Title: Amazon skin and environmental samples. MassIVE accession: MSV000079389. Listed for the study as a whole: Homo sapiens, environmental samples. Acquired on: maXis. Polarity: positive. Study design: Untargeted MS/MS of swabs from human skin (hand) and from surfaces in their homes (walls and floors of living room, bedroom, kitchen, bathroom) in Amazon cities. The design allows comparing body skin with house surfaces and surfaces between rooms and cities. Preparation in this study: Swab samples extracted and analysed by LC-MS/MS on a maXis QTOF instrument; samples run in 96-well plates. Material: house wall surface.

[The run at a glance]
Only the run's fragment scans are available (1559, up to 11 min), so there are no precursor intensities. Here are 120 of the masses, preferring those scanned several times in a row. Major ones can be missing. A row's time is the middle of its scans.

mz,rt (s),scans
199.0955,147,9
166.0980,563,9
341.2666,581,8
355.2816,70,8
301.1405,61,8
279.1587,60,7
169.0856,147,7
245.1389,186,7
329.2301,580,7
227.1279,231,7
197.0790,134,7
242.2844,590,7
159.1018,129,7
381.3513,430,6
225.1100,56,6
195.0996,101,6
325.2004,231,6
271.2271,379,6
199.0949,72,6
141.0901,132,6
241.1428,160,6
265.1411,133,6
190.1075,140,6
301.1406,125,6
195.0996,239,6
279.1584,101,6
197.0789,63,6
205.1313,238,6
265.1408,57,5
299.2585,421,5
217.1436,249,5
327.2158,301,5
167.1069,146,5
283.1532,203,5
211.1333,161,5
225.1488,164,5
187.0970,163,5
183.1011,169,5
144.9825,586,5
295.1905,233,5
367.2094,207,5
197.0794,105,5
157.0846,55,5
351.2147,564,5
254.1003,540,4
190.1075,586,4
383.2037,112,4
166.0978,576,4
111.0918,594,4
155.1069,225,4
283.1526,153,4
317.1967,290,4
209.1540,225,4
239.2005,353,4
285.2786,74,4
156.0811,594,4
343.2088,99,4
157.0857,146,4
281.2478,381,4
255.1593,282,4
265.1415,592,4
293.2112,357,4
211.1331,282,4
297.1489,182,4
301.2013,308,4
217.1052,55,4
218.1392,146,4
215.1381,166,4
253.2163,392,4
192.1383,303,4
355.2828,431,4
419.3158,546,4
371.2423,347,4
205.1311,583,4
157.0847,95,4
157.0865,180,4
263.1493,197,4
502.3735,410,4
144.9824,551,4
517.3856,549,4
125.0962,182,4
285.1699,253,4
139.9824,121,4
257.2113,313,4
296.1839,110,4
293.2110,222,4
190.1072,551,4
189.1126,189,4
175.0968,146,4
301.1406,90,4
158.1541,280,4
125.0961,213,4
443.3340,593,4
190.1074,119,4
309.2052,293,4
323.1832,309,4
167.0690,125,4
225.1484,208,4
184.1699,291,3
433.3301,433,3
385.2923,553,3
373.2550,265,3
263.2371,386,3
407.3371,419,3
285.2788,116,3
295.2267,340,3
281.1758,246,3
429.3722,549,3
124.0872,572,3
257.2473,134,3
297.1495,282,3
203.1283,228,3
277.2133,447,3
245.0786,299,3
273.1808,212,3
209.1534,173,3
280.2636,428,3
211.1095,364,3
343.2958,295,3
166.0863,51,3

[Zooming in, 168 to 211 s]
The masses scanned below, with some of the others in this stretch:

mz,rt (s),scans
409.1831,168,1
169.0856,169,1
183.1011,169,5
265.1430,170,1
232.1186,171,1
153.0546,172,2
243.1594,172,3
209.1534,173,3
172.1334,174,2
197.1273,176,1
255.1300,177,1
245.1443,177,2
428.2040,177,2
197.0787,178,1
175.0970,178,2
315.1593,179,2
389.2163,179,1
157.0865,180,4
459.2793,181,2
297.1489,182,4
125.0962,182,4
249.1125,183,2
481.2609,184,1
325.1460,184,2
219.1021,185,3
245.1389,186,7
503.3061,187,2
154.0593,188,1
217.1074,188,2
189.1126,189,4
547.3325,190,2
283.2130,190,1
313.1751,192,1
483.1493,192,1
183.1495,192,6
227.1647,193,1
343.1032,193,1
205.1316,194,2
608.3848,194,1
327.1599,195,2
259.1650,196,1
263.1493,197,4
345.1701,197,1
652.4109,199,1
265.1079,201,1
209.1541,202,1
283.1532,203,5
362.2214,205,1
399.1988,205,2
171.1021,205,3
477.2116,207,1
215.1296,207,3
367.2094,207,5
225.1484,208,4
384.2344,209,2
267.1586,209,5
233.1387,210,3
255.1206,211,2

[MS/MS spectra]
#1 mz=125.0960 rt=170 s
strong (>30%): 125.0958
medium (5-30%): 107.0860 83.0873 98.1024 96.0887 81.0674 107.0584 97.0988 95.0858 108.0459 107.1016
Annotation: Composition C8H13O+; not identified further.

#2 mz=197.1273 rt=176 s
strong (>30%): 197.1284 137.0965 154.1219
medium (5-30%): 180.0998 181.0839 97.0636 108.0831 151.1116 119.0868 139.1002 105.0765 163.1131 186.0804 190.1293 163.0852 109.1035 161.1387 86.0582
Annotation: Composition C10H17N2O2+; not identified further. A better scan would help confirm this.

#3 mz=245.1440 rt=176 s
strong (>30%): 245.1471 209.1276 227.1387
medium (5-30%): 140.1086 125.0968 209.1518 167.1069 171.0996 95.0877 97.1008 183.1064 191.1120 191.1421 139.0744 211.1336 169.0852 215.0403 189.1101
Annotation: Losses from the precursor: 3 H2O to 191.1120. Low-mass fragments fit 125.0968 C8H13O+. No formula scored well. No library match.

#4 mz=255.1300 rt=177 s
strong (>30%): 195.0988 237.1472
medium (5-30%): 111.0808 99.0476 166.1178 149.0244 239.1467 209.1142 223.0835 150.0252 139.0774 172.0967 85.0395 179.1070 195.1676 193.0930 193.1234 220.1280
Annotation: Low-mass fragments fit 111.0808 C7H11O+, 85.0395 C3H5N2O+. No formula scored well. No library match.

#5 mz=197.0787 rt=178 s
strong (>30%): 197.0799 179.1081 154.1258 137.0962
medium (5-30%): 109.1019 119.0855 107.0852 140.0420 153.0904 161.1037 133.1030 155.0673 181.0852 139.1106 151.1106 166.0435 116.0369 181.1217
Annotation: Ion formula probably C8H14NaO4+. Some main peaks are unassigned, so the spectrum may be mixed.

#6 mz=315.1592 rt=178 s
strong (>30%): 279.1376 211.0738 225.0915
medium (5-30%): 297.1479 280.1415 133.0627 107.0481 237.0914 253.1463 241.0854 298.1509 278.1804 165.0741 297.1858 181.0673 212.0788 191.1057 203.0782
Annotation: Ion C19H23O4+, likely [M+H]+ of C19H22O4; structure open. A better scan would help confirm this.
Assigned peaks: 297.1479 = C19H21O3+ (loss of H2O); 279.1376 = C19H19O2+ (loss of 2 H2O); 241.0854 = C15H13O3+ (loss of C4H10O); 237.0914 = C16H13O2+; 225.0915 = C15H13O2+ (loss of C4H10O2); 191.1057 = C12H15O2+; 107.0481 = C7H7O+

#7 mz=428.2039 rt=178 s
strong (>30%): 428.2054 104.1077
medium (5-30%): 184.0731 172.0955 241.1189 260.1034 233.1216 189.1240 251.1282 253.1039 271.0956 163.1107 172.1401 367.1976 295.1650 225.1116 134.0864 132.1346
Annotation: Low-mass fragments fit 104.1077 C5H14NO+. Commonly read as 104.1077 (choline), though other structures fit. No formula scored well. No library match.

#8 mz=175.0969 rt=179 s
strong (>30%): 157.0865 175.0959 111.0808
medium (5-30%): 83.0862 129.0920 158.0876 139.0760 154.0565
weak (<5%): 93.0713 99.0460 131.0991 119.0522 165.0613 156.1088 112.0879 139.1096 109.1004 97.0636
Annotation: [M+H]+ of C8H14O4, probably Suberic acid, O=C(O)CCCCCCC(=O)O. Class: Fatty Acyls.
Assigned peaks: 175.0959 = precursor; 157.0865 = C8H13O3+ (loss of H2O); 139.0760 = C8H11O2+ (loss of 2 H2O); 129.0920 = C7H13O2+ (loss of CH2O2); 111.0808 = C7H11O+ (loss of CH2O2 + H2O); 83.0862 = C6H11+ (loss of C2H4O4)
Possible structures for C8H14O4 [M+H]+ (probability): 75% Suberic acid, O=C(O)CCCCCCC(=O)O; 25% not listed

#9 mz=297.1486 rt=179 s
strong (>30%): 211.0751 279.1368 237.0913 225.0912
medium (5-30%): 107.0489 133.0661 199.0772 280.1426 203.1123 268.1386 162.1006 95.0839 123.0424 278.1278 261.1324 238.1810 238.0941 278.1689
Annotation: Elutes with scan 6, and the two masses fit one molecule, C19H22O4, as [M+H]+ there and [M+H-H2O]+ here. That would make the ion C19H21O3+.

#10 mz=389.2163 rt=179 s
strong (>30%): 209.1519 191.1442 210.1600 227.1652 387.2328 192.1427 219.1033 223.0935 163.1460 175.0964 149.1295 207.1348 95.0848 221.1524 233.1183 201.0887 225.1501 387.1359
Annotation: Composition C19H33O8+; not identified further. A better scan would help confirm this. Some main peaks are unassigned, so the spectrum may be mixed.

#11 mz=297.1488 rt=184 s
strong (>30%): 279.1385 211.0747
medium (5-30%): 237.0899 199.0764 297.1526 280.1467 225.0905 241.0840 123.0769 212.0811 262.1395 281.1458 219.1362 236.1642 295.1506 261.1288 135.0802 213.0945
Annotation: Elutes with scan 6, and together they fit one molecule, C19H22O4, as [M+H]+ there and [M+H-H2O]+ here. So this ion is probably C19H21O3+.
Assigned peaks: 280.1467 = C19H20O2+•; 279.1385 = C19H19O2+ (loss of H2O); 261.1288 = C19H17O+ (loss of 2 H2O); 237.0899 = C16H13O2+ (loss of C3H8O); 225.0905 = C15H13O2+ (loss of C4H8O); 211.0747 = C14H11O2+ (loss of C5H10O); 199.0764 = C13H11O2+ (loss of C6H10O); 135.0802 = C9H11O+
Possible structures for C19H20O3 [M+H]+ (probability): 11% Acerogenin L, O=C1CCCCc2ccc(cc2)Oc2cc(ccc2O)CC1; 5% Oc1ccc2cc1Oc1ccc(cc1)CCC(O)CCC=C2 (in silico); 84% not listed

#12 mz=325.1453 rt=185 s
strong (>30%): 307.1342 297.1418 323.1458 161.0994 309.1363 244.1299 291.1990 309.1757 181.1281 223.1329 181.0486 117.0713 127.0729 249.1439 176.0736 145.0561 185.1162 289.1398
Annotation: Ion formula probably C20H21O4+. A better scan would help confirm this. Some main peaks are unassigned, so the spectrum may be mixed.

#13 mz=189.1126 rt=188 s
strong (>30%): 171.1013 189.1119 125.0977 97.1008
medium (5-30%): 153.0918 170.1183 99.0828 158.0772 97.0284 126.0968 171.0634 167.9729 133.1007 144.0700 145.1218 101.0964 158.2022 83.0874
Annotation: Composition C9H17O4+; not identified further.
Assigned peaks: 189.1119 = precursor; 171.1013 = C9H15O3+ (loss of H2O); 153.0918 = C9H13O2+ (loss of 2 H2O); 145.1218 = C8H17O2+ (loss of CO2); 101.0964 = C6H13O+ (loss of C3H4O3); 97.1008 = C7H13+ (loss of C2H4O4); 97.0284 = C5H5O2+
Possible structures for C9H16O4 [M+H]+ (probability): 24% Azelaic acid, O=C(O)CCCCCCCC(=O)O; 76% not listed

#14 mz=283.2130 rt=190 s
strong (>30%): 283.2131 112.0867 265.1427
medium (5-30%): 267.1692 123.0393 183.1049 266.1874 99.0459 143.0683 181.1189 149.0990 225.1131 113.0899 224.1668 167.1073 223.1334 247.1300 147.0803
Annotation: Losses from the precursor: NH3 to 266.1874. No formula scored well. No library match.

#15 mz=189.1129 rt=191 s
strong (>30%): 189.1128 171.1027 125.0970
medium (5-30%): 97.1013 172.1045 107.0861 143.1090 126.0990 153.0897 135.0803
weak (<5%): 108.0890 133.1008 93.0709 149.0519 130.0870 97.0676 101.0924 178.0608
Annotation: C9H16O4, seen as [M+H]+. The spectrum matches Azelaic acid, C(CCCCC(=O)O)CCC(=O)O (MSI level 2). Class: Lipids and lipid-like molecules > Fatty Acyls.
Assigned peaks: 189.1128 = precursor; 171.1027 = C9H15O3+ (loss of H2O); 135.0803 = C9H11O+ (loss of 3 H2O); 125.0970 = C8H13O+ (loss of CH2O2 + H2O); 107.0861 = C8H11+; 97.1013 = C7H13+ (loss of C2H4O4); 93.0709 = C7H9+

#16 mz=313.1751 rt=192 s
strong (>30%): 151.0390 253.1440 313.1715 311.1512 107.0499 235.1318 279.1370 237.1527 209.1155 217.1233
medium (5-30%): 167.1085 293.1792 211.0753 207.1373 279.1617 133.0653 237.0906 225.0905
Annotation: Low-mass fragments fit 107.0499 C7H7O+. No formula scored well. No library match.

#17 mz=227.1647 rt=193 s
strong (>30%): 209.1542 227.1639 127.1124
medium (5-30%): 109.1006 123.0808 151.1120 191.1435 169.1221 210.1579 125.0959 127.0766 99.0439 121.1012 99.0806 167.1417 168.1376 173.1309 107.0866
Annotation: Composition C13H23O3+; not identified further.
Assigned peaks: 227.1639 = precursor; 209.1542 = C13H21O2+ (loss of H2O); 191.1435 = C13H19O+ (loss of 2 H2O); 169.1221 = C10H17O2+ (loss of C3H6O); 151.1120 = C10H15O+ (loss of C3H8O2); 127.1124 = C8H15O+; 125.0959 = C8H13O+; 123.0808 = C8H11O+; 121.1012 = C9H13+; 109.1006 = C8H13+; 107.0866 = C8H11+; 99.0806 = C6H11O+; 99.0439 = C5H7O2+

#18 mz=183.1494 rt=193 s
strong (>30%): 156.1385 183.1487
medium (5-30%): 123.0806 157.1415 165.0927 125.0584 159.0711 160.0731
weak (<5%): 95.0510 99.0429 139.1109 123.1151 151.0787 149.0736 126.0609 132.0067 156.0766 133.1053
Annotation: Ion C10H19N2O+, likely [M+H]+ of C10H18N2O; structure open.
Assigned peaks: 183.1487 = precursor; 156.1385 = C9H18NO+ (loss of HCN); 139.1109 = C9H15O+ (loss of CH4N2); 123.0806 = C8H11O+ (loss of C2H8N2)

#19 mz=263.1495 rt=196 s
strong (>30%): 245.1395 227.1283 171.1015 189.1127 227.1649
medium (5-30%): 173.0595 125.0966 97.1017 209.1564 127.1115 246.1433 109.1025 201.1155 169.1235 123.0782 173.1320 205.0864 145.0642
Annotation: Ion C12H23O6+, likely [M+H]+ of C12H22O6; structure open. Class: Hydroxy acids and derivatives.
Assigned peaks: 245.1395 = C12H21O5+ (loss of H2O); 227.1283 = C12H19O4+ (loss of 2 H2O); 189.1127 = C9H17O4+ (loss of C3H6O2); 171.1015 = C9H15O3+ (loss of C3H8O3); 145.0642 = C10H9O+; 127.1115 = C8H15O+; 125.0966 = C8H13O+; 97.1017 = C7H13+

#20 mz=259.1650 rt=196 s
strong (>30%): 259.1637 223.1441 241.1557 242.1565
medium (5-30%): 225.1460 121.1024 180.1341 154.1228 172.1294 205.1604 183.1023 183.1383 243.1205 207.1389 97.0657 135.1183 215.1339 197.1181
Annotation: Ion formula probably C12H23N2O4+.

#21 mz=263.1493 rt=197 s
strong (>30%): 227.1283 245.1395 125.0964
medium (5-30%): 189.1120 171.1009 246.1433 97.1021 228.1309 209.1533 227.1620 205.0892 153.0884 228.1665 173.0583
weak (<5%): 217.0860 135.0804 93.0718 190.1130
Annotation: Ion C12H23O6+, likely [M+H]+ of C12H22O6; structure open. Class: Hydroxy acids and derivatives.
Assigned peaks: 245.1395 = C12H21O5+ (loss of H2O); 227.1283 = C12H19O4+ (loss of 2 H2O); 189.1120 = C9H17O4+ (loss of C3H6O2); 171.1009 = C9H15O3+ (loss of C3H8O3); 125.0964 = C8H13O+; 97.1021 = C7H13+

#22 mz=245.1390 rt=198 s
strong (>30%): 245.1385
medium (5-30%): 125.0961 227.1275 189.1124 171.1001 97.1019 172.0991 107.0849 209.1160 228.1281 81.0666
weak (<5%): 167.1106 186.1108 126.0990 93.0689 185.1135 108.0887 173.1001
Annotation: Composition C12H21O5+; not identified further.
Assigned peaks: 245.1385 = precursor; 227.1275 = C12H19O4+ (loss of H2O); 209.1160 = C12H17O3+ (loss of 2 H2O); 189.1124 = C9H17O4+ (loss of C3H4O); 125.0961 = C8H13O+; 107.0849 = C8H11+; 97.1019 = C7H13+; 93.0689 = C7H9+
Possible structures for C12H20O5 [M+H]+ (probability): 5% CCC1(C)OC(OC(C)=O)C(OC(C)=O)C1C; 5% CCC1OC(OC(C)=O)C(OC(C)=O)C1(C)C; 4% methyl 5-acetyloxy-3,4,6-trimethyloxane-2-carboxylate, COC(=O)C1OC(C)C(OC(C)=O)C(C)C1C; 86% not listed

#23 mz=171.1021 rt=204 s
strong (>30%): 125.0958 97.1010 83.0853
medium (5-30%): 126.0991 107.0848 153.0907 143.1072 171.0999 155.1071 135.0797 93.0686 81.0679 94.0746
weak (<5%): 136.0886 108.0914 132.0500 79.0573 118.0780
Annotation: Composition C9H15O3+; not identified further.
Assigned peaks: 171.0999 = precursor; 153.0907 = C9H13O2+ (loss of H2O); 143.1072 = C8H15O2+ (loss of CO); 135.0797 = C9H11O+ (loss of 2 H2O); 125.0958 = C8H13O+ (loss of CH2O2); 107.0848 = C8H11+ (loss of CH2O2 + H2O); 97.1010 = C7H13+ (loss of C2H2O3); 83.0853 = C6H11+ (loss of C3H4O3)

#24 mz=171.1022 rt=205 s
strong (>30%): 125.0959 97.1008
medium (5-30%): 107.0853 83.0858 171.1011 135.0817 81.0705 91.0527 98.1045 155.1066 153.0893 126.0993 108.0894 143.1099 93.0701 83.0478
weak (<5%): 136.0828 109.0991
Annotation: Composition C9H15O3+; not identified further.
Assigned peaks: 171.1011 = precursor; 125.0959 = C8H13O+ (loss of CH2O2); 107.0853 = C8H11+ (loss of CH2O2 + H2O); 97.1008 = C7H13+ (loss of C2H2O3); 93.0701 = C7H9+ (loss of C2H6O3); 83.0858 = C6H11+ (loss of C3H4O3); 81.0705 = C6H9+ (loss of C3H6O3)
Possible structures for C9H14O3 [M+H]+ (probability): 6% 3-butyl-3-methyloxolane-2,5-dione, CCCCC1(C)CC(=O)OC1=O; 4% 4-butyloxane-2,6-dione, CCCCC1CC(=O)OC(=O)C1; 90% not listed

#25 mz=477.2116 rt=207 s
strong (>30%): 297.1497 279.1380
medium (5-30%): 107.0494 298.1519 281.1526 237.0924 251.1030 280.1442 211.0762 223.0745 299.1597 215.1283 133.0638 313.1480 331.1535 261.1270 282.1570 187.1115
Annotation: Ion C25H33O9+, likely [M+H]+ of C25H32O9; structure open.
Assigned peaks: 331.1535 = C19H23O5+; 313.1480 = C12H25O9+; 297.1497 = C19H21O3+; 281.1526 = C19H21O2+; 279.1380 = C19H19O2+; 261.1270 = C19H17O+; 237.0924 = C16H13O2+; 223.0745 = C15H11O2+; 215.1283 = C11H19O4+; 211.0762 = C14H11O2+; 187.1115 = C13H15O+; 133.0638 = C9H9O+; 107.0494 = C7H7O+

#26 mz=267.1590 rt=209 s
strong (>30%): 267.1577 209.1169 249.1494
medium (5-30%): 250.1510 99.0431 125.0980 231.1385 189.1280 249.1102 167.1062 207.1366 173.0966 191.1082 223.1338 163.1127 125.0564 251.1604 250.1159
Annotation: Composition C15H23O4+; not identified further. May be an in-source fragment.
Assigned peaks: 267.1577 = precursor; 249.1494 = C15H21O3+ (loss of H2O); 231.1385 = C15H19O2+ (loss of 2 H2O); 223.1338 = C13H19O3+ (loss of C2H4O); 209.1169 = C12H17O3+ (loss of C3H6O); 207.1366 = C13H19O2+ (loss of C2H4O2); 189.1280 = C13H17O+ (loss of C2H6O3); 173.0966 = C12H13O+; 167.1062 = C10H15O2+; 163.1127 = C11H15O+; 99.0431 = C5H7O2+

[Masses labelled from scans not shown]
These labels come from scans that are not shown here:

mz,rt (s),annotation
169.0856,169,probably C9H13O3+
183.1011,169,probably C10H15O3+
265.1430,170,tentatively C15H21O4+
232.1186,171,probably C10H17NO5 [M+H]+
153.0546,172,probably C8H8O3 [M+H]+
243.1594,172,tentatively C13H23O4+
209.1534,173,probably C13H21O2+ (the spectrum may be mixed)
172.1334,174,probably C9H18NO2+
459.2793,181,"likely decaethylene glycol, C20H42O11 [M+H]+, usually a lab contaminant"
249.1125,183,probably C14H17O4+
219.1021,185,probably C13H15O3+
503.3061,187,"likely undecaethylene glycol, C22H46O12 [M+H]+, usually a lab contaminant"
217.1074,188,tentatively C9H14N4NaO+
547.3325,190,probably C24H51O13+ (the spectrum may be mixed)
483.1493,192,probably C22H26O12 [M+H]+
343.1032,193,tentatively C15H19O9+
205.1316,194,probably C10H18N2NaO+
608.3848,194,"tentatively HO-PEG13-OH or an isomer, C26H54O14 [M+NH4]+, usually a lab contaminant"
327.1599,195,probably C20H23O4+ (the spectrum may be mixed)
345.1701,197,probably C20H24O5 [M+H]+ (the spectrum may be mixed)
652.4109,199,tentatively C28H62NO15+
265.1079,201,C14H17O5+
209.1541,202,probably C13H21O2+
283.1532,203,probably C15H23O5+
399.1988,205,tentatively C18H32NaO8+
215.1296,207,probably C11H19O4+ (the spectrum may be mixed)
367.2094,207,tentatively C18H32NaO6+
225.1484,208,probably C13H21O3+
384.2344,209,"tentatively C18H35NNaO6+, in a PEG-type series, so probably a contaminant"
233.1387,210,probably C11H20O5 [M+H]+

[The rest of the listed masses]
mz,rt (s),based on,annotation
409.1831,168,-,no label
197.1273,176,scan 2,probably C10H17N2O2+
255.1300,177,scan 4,no label
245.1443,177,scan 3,no label
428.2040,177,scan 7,no label
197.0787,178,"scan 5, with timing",probably [M+Na]+ of the molecule that gives 175.0970 (likely Suberic acid)
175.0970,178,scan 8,"likely Suberic acid, C8H14O4 [M+H]+"
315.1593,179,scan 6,probably C19H22O4 [M+H]+
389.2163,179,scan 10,probably C19H33O8+ (the spectrum may be mixed)
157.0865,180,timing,probably [M+H-H2O]+ of the molecule that gives 175.0970 (likely Suberic acid)
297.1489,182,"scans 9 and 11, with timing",probably [M+H-H2O]+ of the molecule that gives 315.1593 (C19H22O4)
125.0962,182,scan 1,probably C8H13O+
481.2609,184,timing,"probably [M+Na]+ of the molecule that gives 459.2793 (likely decaethylene glycol), usually a lab contaminant"
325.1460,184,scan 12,tentatively C20H21O4+ (the spectrum may be mixed)
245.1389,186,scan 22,C12H21O5+
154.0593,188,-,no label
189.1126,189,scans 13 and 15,"putatively Azelaic acid, C9H16O4 [M+H]+"
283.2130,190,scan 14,no label
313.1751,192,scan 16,no label
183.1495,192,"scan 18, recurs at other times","probably C10H18N2O [M+H]+ (perhaps background, or a peak's tail)"
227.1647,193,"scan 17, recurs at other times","C13H23O3+ (perhaps background, or a peak's tail)"
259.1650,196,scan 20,tentatively C12H23N2O4+
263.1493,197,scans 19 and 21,probably C12H22O6 [M+H]+
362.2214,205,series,"probably a PEG-type polymer or detergent, one of a series with steps of C2H4O"
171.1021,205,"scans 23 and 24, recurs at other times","C9H15O3+ (perhaps background, or a peak's tail)"
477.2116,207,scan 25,probably C25H32O9 [M+H]+
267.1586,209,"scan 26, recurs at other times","C15H23O4+ (perhaps background, or a peak's tail)"
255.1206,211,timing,probably [M+Na]+ of the molecule that gives 233.1387 (C11H20O5)

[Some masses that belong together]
- At 178 s, 3 masses probably come from one molecule, likely Suberic acid (C8H14O4): 175.0970 [M+H]+, 197.0787 [M+Na]+ and 157.0865 [M+H-H2O]+.
- At 179 s, 2 masses probably come from one molecule, C19H22O4: 315.1593 [M+H]+ and 297.1489 [M+H-H2O]+.
- At 181 s, 2 masses probably come from one molecule, likely decaethylene glycol (C20H42O11), usually a lab contaminant: 459.2793 [M+H]+ and 481.2609 [M+Na]+.
- At 210 s, 2 masses probably come from one molecule, C11H20O5: 233.1387 [M+H]+ and 255.1206 [M+Na]+.